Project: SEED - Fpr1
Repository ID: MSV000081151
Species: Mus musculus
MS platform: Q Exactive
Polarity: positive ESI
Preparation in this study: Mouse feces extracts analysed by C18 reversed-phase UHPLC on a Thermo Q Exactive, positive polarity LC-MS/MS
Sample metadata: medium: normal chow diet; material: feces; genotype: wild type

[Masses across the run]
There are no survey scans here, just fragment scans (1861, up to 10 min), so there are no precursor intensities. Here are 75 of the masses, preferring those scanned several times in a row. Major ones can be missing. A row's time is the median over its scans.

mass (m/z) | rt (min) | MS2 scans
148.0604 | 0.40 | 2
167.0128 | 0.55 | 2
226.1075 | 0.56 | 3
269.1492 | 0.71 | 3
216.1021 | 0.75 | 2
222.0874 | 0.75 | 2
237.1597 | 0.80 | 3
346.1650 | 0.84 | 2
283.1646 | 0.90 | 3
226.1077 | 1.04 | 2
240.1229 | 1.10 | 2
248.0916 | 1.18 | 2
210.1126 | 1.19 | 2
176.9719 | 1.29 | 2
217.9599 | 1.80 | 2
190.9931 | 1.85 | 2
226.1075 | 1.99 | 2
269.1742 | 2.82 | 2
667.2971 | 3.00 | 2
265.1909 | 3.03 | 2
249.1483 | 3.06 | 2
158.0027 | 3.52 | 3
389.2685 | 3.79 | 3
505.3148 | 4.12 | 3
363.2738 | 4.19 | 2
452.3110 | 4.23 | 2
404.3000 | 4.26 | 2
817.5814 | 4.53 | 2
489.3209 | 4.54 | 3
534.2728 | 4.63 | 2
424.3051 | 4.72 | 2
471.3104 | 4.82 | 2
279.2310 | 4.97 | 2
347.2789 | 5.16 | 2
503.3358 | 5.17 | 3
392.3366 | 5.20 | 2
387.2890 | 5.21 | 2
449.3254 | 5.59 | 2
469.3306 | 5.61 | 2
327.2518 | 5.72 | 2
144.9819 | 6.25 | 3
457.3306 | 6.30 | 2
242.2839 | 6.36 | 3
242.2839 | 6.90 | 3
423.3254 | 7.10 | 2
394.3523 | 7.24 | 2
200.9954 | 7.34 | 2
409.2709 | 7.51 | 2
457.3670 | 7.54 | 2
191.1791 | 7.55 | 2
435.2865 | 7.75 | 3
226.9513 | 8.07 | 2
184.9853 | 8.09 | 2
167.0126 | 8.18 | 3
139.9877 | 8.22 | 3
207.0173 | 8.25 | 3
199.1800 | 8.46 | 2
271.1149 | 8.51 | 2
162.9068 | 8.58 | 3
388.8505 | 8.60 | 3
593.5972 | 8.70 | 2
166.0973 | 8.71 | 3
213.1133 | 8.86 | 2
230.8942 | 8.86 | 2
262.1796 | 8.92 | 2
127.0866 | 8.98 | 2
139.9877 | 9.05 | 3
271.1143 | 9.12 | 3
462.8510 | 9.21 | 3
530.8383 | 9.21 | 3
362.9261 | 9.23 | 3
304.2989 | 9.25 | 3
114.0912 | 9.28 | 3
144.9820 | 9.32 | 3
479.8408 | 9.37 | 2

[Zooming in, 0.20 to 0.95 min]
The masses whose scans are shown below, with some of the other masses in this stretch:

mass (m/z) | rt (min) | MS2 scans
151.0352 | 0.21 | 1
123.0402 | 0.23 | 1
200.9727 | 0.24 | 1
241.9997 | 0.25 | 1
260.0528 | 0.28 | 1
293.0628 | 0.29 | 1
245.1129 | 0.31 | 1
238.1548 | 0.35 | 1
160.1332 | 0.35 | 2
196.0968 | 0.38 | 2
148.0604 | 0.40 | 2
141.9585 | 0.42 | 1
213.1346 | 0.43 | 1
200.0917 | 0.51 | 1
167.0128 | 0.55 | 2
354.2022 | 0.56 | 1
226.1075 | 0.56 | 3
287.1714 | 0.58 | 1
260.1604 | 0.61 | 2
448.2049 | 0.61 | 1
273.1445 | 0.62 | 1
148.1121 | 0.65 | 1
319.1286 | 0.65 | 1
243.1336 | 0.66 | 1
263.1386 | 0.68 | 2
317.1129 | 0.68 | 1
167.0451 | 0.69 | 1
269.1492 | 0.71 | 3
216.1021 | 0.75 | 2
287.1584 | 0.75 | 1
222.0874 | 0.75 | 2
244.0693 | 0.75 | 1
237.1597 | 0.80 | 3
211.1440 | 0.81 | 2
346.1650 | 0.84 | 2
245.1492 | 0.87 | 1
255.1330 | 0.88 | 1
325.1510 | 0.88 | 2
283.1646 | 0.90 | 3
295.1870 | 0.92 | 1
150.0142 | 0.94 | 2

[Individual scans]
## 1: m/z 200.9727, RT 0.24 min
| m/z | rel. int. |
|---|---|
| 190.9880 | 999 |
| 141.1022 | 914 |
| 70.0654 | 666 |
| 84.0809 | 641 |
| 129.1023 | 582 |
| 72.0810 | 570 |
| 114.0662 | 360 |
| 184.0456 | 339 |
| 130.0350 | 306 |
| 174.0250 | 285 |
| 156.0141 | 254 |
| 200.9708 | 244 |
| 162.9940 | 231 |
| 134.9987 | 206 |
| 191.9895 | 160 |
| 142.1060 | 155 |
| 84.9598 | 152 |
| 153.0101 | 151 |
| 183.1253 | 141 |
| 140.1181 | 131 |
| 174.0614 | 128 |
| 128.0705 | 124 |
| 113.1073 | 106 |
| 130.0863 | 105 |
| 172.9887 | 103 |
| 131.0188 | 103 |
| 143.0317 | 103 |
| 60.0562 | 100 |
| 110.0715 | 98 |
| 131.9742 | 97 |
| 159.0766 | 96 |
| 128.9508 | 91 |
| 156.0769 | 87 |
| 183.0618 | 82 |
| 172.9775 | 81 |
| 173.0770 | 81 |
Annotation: Likely iron adduct ion: FeC5H7NO4+. This scan alone may not settle the call.

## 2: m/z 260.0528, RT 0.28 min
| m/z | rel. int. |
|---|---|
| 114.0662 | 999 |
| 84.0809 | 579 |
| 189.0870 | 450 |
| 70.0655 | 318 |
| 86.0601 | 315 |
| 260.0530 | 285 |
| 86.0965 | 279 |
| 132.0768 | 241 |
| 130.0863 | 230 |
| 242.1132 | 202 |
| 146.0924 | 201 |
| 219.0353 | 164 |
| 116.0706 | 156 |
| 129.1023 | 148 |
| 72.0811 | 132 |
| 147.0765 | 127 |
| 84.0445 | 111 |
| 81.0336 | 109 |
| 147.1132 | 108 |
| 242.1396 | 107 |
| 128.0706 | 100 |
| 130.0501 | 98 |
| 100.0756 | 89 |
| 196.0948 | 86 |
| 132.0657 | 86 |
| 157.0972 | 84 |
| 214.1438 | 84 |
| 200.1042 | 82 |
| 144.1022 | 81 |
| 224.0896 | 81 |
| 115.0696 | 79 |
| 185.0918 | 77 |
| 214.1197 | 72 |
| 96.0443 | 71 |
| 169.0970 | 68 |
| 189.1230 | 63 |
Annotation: Low-mass fragments fit 132.0657 C5H10NO3+, 130.0501 C5H8NO3+, 116.0706 C5H10NO2+, 86.0601 C4H8NO+, 84.0445 C4H6NO+, 72.0811 C4H10N+, 70.0655 C4H8N+. Often a marker: 70.0655 (proline immonium); isomers are possible. No confident formula. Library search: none.

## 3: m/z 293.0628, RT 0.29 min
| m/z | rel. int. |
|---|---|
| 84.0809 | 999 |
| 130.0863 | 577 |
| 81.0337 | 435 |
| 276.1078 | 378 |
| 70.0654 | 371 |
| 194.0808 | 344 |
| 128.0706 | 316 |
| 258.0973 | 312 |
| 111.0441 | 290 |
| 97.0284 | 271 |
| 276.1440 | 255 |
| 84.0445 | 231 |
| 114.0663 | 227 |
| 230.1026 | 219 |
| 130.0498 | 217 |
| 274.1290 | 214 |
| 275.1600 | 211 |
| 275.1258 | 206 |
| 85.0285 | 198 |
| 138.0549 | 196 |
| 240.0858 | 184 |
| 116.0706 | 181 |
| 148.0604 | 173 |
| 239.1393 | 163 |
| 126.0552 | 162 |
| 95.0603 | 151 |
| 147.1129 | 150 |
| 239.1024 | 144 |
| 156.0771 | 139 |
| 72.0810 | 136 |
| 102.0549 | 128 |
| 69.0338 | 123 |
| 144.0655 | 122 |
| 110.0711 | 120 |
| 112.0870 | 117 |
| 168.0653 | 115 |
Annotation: Low-mass fragments fit 144.0655 C6H10NO3+, 130.0498 C5H8NO3+, 126.0552 C6H8NO2+, 116.0706 C5H10NO2+, 102.0549 C4H8NO2+, 95.0603 C5H7N2+, 85.0285 C4H5O2+, 84.0809 C5H10N+, 84.0445 C4H6NO+, 72.0810 C4H10N+, 70.0654 C4H8N+, 69.0338 C4H5O+. Often a marker: 84.0809 (lysine or pipecolate immonium), 84.0445 (glutamate or glutamine fragment), 70.0654 (proline immonium); isomers are possible. No confident formula. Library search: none.

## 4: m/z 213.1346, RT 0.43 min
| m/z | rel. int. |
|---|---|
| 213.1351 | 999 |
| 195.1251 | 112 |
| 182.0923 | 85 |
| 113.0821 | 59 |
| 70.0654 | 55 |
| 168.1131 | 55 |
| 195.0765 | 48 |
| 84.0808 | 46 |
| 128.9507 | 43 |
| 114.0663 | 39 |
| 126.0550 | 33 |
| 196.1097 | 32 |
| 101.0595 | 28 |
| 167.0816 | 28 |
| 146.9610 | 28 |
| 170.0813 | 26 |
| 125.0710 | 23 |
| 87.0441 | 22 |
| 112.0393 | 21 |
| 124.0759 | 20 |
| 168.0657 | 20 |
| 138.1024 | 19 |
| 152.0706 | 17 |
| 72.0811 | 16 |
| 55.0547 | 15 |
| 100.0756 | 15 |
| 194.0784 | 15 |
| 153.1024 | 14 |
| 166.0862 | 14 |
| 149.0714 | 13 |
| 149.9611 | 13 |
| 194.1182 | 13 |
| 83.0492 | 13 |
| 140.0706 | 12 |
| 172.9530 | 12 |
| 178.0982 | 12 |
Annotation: Ion formula probably C9H17N4O2+.
Fragment ions:
m/z 55.0547 C4H7+
m/z 70.0654 C4H8N+
m/z 72.0811 C4H10N+
m/z 83.0492 C5H7O+
m/z 84.0808 C5H10N+
m/z 87.0441 C4H7O2+
m/z 100.0756 C5H10NO+
m/z 101.0595 C5H9O2+
m/z 112.0393 C5H6NO2+
m/z 113.0821 C4H9N4+
m/z 114.0663 C4H8N3O+
m/z 124.0759 C7H10NO+
m/z 125.0710 C6H9N2O+
m/z 126.0550 C6H8NO2+
m/z 138.1024 C7H12N3+
m/z 140.0706 C7H10NO2+
m/z 149.0714 C8H9N2O+
m/z 152.0706 C8H10NO2+
m/z 153.1024 C8H13N2O+
m/z 167.0816 C8H11N2O2+
m/z 168.1131 C8H14N3O+
m/z 178.0982 C9H12N3O+
m/z 182.0923 C8H12N3O2+
m/z 195.1251 C9H15N4O+
m/z 213.1351 precursor

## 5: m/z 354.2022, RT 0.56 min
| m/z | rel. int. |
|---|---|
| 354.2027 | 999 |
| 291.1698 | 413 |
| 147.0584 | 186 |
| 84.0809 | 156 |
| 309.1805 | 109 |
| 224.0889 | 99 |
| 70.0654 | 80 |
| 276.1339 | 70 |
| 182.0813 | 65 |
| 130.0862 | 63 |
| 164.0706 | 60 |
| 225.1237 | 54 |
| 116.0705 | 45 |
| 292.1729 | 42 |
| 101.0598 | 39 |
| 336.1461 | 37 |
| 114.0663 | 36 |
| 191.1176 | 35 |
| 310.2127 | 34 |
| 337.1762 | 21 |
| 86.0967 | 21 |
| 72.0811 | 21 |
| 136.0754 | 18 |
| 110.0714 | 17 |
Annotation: Neutral losses: CH3NO to 309.1805. Low-mass fragments fit 116.0705 C5H10NO2+, 86.0967 C5H12N+, 84.0809 C5H10N+, 72.0811 C4H10N+, 70.0654 C4H8N+. Often a marker: 84.0809 (lysine or pipecolate immonium), 70.0654 (proline immonium); isomers are possible. No confident formula. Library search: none.

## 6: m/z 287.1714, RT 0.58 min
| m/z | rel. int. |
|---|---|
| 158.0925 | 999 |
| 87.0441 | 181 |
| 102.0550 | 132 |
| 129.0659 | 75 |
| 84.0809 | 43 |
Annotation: Tentative formulas, best first: C12H23N4O4+, score 0.56. Top candidate: [M+H]+ of C12H22N4O4. Assuming C12H23N4O4+: assigned product ions: 158.0925 C6H12N3O2+, 129.0659 C5H9N2O2+, 102.0550 C4H8NO2+, 87.0441 C4H7O2+, 84.0809 C5H10N+. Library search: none.

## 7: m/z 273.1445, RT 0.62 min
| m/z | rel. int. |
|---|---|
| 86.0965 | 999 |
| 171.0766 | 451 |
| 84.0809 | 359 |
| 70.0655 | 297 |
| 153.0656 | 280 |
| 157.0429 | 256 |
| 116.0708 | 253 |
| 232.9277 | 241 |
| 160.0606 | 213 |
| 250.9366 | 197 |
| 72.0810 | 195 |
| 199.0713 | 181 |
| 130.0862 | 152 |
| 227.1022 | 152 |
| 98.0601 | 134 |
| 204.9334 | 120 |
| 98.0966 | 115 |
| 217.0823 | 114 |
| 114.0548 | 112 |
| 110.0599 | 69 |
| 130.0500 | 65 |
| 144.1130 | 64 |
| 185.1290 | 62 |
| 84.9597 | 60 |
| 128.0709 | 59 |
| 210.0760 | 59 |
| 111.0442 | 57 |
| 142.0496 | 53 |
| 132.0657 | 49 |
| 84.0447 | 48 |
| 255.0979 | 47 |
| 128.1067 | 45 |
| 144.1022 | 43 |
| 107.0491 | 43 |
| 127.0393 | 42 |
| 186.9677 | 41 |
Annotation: Ion C12H21N2O5+, likely [M+H]+ of C12H20N2O5; structure open.
Fragment ions:
m/z 70.0655 C4H8N+
m/z 72.0810 C4H10N+
m/z 84.0447 C4H6NO+
m/z 84.0809 C5H10N+
m/z 86.0965 C5H12N+
m/z 98.0601 C5H8NO+
m/z 98.0966 C6H12N+
m/z 107.0491 C7H7O+
m/z 110.0599 C6H8NO+
m/z 111.0442 C6H7O2+
m/z 114.0548 C5H8NO2+
m/z 116.0708 C5H10NO2+
m/z 127.0393 C6H7O3+
m/z 128.0709 C6H10NO2+
m/z 128.1067 C7H14NO+
m/z 130.0500 C5H8NO3+
m/z 130.0862 C6H12NO2+
m/z 132.0657 C5H10NO3+
m/z 142.0496 C6H8NO3+
m/z 144.1022 C7H14NO2+
m/z 153.0656 C7H9N2O2+
m/z 160.0606 C6H10NO4+
m/z 171.0766 C7H11N2O3+
m/z 185.1290 C9H17N2O2+
m/z 199.0713 C8H11N2O4+
m/z 210.0760 C10H12NO4+
m/z 217.0823 C8H13N2O5+
m/z 227.1022 C10H15N2O4+

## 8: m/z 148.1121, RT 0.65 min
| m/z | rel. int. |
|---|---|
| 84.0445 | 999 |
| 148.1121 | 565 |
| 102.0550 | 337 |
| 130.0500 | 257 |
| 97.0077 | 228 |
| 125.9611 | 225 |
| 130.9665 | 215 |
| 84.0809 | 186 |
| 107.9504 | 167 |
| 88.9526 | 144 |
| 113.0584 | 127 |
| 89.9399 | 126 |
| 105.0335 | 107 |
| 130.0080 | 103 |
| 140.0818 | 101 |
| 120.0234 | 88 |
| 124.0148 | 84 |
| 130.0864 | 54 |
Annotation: Ion formula probably C10H14N+. Possibly formed in the source. Much of the strong signal is not assigned to this ion.

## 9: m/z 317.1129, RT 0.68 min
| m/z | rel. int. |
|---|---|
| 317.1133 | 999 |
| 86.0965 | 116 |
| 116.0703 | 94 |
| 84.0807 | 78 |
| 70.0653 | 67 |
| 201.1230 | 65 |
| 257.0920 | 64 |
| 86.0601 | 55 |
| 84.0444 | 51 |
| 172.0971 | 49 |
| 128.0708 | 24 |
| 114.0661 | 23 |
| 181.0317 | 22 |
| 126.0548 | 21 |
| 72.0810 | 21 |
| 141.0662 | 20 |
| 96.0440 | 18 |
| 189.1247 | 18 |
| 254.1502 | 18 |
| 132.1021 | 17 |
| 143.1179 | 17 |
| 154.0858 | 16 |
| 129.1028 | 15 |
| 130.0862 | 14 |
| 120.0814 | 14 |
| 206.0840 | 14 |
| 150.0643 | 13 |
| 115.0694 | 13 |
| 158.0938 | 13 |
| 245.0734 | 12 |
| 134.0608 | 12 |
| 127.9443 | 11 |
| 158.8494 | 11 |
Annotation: Neutral losses: C2H4O2 to 257.0920. Low-mass fragments fit 129.1028 C6H13N2O+, 120.0814 C8H10N+, 116.0703 C5H10NO2+, 86.0965 C5H12N+, 86.0601 C4H8NO+, 84.0807 C5H10N+, 84.0444 C4H6NO+, 72.0810 C4H10N+, 70.0653 C4H8N+. Often a marker: 86.0965 (leucine or isoleucine immonium), 84.0807 (lysine or pipecolate immonium), 84.0444 (glutamate or glutamine fragment); isomers are possible. No confident formula. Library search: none.

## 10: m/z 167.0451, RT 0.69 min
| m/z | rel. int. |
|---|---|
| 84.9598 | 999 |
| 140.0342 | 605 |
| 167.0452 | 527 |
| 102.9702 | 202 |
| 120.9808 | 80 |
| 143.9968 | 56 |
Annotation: Ion C7H7N2O3+, likely [M+H]+ of C7H6N2O3; structure open. Much of the strong signal is not assigned to this ion.

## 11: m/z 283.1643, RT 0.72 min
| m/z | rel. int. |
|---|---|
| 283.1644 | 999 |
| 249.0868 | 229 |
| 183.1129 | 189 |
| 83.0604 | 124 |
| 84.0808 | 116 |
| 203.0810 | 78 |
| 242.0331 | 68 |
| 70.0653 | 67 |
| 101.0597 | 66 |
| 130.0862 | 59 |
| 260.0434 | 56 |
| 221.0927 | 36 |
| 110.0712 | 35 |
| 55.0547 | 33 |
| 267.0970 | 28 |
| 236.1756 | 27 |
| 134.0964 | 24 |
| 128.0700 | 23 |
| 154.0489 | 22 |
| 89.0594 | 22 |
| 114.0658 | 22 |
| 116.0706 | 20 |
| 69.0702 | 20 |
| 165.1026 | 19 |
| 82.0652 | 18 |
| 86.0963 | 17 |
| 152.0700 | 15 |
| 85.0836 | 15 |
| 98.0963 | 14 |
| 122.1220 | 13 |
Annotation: Ion formula probably C14H23N2O4+. This ion alone may not settle the call.
Fragment ions:
m/z 55.0547 C4H7+
m/z 69.0702 C5H9+
m/z 70.0653 C4H8N+
m/z 82.0652 C5H8N+
m/z 83.0604 C4H7N2+
m/z 84.0808 C5H10N+
m/z 86.0963 C5H12N+
m/z 98.0963 C6H12N+
m/z 101.0597 C5H9O2+
m/z 116.0706 C5H10NO2+
m/z 128.0700 C6H10NO2+
m/z 130.0862 C6H12NO2+
m/z 134.0964 C9H12N+
m/z 152.0700 C8H10NO2+
m/z 154.0489 C7H8NO3+
m/z 165.1026 C9H13N2O+
m/z 183.1129 C9H15N2O2+
m/z 203.0810 C11H11N2O2+
m/z 221.0927 C11H13N2O3+
m/z 283.1644 precursor

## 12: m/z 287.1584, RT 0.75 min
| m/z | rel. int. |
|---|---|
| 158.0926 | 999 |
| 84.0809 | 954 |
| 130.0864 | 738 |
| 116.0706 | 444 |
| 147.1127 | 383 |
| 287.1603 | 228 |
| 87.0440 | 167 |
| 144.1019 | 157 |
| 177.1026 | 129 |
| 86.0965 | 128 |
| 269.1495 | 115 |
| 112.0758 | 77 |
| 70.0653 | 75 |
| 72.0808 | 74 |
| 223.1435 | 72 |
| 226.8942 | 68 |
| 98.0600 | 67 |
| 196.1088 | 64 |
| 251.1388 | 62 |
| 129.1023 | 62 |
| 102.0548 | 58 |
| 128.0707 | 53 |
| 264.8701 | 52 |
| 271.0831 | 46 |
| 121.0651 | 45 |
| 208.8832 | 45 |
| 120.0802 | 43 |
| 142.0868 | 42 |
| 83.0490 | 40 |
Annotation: Ion formula probably C13H23N2O5+.
Fragment ions:
m/z 70.0653 C4H8N+
m/z 72.0808 C4H10N+
m/z 83.0490 C5H7O+
m/z 84.0809 C5H10N+
m/z 86.0965 C5H12N+
m/z 87.0440 C4H7O2+
m/z 98.0600 C5H8NO+
m/z 102.0548 C4H8NO2+
m/z 112.0758 C6H10NO+
m/z 116.0706 C5H10NO2+
m/z 120.0802 C8H10N+
m/z 121.0651 C8H9O+
m/z 128.0707 C6H10NO2+
m/z 129.1023 C6H13N2O+
m/z 130.0864 C6H12NO2+
m/z 142.0868 C7H12NO2+
m/z 144.1019 C7H14NO2+
m/z 147.1127 C6H15N2O2+
m/z 177.1026 C10H13N2O+
m/z 223.1435 C12H19N2O2+
m/z 251.1388 C13H19N2O3+
m/z 269.1495 C13H21N2O4+
m/z 287.1603 precursor

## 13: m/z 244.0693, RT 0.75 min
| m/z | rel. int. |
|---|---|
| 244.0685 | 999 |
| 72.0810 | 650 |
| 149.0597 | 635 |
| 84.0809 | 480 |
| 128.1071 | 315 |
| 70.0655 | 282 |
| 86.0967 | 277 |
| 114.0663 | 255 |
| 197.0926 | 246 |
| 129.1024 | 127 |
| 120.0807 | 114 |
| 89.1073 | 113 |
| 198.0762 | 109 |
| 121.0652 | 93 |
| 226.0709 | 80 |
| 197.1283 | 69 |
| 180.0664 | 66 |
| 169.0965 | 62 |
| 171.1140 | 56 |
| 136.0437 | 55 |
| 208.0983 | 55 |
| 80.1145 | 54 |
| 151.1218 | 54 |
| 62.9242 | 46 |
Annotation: Ion formula probably C10H11N3NaO3+. This ion alone may not settle the call.

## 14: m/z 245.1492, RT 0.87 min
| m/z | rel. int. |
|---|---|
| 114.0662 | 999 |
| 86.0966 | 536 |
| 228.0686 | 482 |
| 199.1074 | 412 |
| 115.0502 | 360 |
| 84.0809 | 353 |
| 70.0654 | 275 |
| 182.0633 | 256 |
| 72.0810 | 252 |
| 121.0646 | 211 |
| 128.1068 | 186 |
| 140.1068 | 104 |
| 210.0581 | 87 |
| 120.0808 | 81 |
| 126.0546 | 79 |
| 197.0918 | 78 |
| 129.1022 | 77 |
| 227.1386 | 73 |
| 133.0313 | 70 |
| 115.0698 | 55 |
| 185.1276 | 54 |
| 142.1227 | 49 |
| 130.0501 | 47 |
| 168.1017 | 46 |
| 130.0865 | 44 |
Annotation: Ion formula probably C11H21N2O4+.
Fragment ions:
m/z 70.0654 C4H8N+
m/z 72.0810 C4H10N+
m/z 84.0809 C5H10N+
m/z 86.0966 C5H12N+
m/z 115.0502 C4H7N2O2+
m/z 120.0808 C8H10N+
m/z 121.0646 C8H9O+
m/z 126.0546 C6H8NO2+
m/z 128.1068 C7H14NO+
m/z 129.1022 C6H13N2O+
m/z 130.0501 C5H8NO3+
m/z 130.0865 C6H12NO2+
m/z 140.1068 C8H14NO+
m/z 142.1227 C8H16NO+
m/z 168.1017 C9H14NO2+
m/z 185.1276 C9H17N2O2+
m/z 197.0918 C9H13N2O3+
m/z 199.1074 C9H15N2O3+
m/z 227.1386 C11H19N2O3+

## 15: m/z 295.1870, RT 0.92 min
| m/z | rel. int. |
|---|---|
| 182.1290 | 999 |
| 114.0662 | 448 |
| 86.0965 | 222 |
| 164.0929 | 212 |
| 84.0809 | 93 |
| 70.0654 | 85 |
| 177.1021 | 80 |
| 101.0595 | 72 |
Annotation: Low-mass fragments fit 86.0965 C5H12N+, 84.0809 C5H10N+, 70.0654 C4H8N+. Often a marker: 86.0965 (leucine or isoleucine immonium); isomers are possible. No confident formula. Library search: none.

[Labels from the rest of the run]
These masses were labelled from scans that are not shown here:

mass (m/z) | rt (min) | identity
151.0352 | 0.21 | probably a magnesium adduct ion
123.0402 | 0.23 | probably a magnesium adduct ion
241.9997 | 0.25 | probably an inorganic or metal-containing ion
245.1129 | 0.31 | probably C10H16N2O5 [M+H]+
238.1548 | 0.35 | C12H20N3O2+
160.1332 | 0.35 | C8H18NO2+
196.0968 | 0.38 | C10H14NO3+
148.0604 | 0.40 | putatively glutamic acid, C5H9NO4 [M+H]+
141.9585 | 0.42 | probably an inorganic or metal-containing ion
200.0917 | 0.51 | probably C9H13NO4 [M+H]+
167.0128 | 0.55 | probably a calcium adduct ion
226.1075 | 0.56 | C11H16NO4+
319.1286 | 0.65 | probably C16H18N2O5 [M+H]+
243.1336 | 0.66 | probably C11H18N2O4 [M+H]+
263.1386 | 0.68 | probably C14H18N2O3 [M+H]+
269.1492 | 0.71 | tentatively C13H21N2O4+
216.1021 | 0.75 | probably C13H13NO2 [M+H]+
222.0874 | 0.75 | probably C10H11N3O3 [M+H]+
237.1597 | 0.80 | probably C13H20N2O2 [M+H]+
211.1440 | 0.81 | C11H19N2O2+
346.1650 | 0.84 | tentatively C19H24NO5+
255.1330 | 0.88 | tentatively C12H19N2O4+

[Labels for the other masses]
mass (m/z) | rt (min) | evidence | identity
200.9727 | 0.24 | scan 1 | probably an iron adduct ion
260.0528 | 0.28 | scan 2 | unassigned
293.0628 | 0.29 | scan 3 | unassigned
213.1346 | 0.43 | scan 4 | tentatively C9H17N4O2+
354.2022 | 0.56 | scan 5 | unassigned
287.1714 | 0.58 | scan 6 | unassigned
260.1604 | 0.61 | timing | probably [M+NH4]+ of the molecule that gives 243.1336 (C11H18N2O4)
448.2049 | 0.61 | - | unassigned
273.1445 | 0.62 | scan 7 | probably C12H20N2O5 [M+H]+
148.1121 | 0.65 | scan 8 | tentatively C10H14N+ (the spectrum may be mixed)
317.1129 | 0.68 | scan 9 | unassigned
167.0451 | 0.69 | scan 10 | probably C7H6N2O3 [M+H]+ (the spectrum may be mixed)
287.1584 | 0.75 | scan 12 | tentatively C13H23N2O5+
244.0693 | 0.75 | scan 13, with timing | probably [M+Na]+ of the molecule that gives 222.0874 (C10H11N3O3)
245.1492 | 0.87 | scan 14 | tentatively C11H21N2O4+
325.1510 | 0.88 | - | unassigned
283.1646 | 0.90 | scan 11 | tentatively C14H23N2O4+
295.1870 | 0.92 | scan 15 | unassigned
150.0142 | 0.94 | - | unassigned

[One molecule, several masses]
- At 0.66 min, 2 masses probably come from one molecule, C11H18N2O4: 243.1336 [M+H]+ and 260.1604 [M+NH4]+.
- At 0.75 min, 2 masses probably come from one molecule, C10H11N3O3: 222.0874 [M+H]+ and 244.0693 [M+Na]+.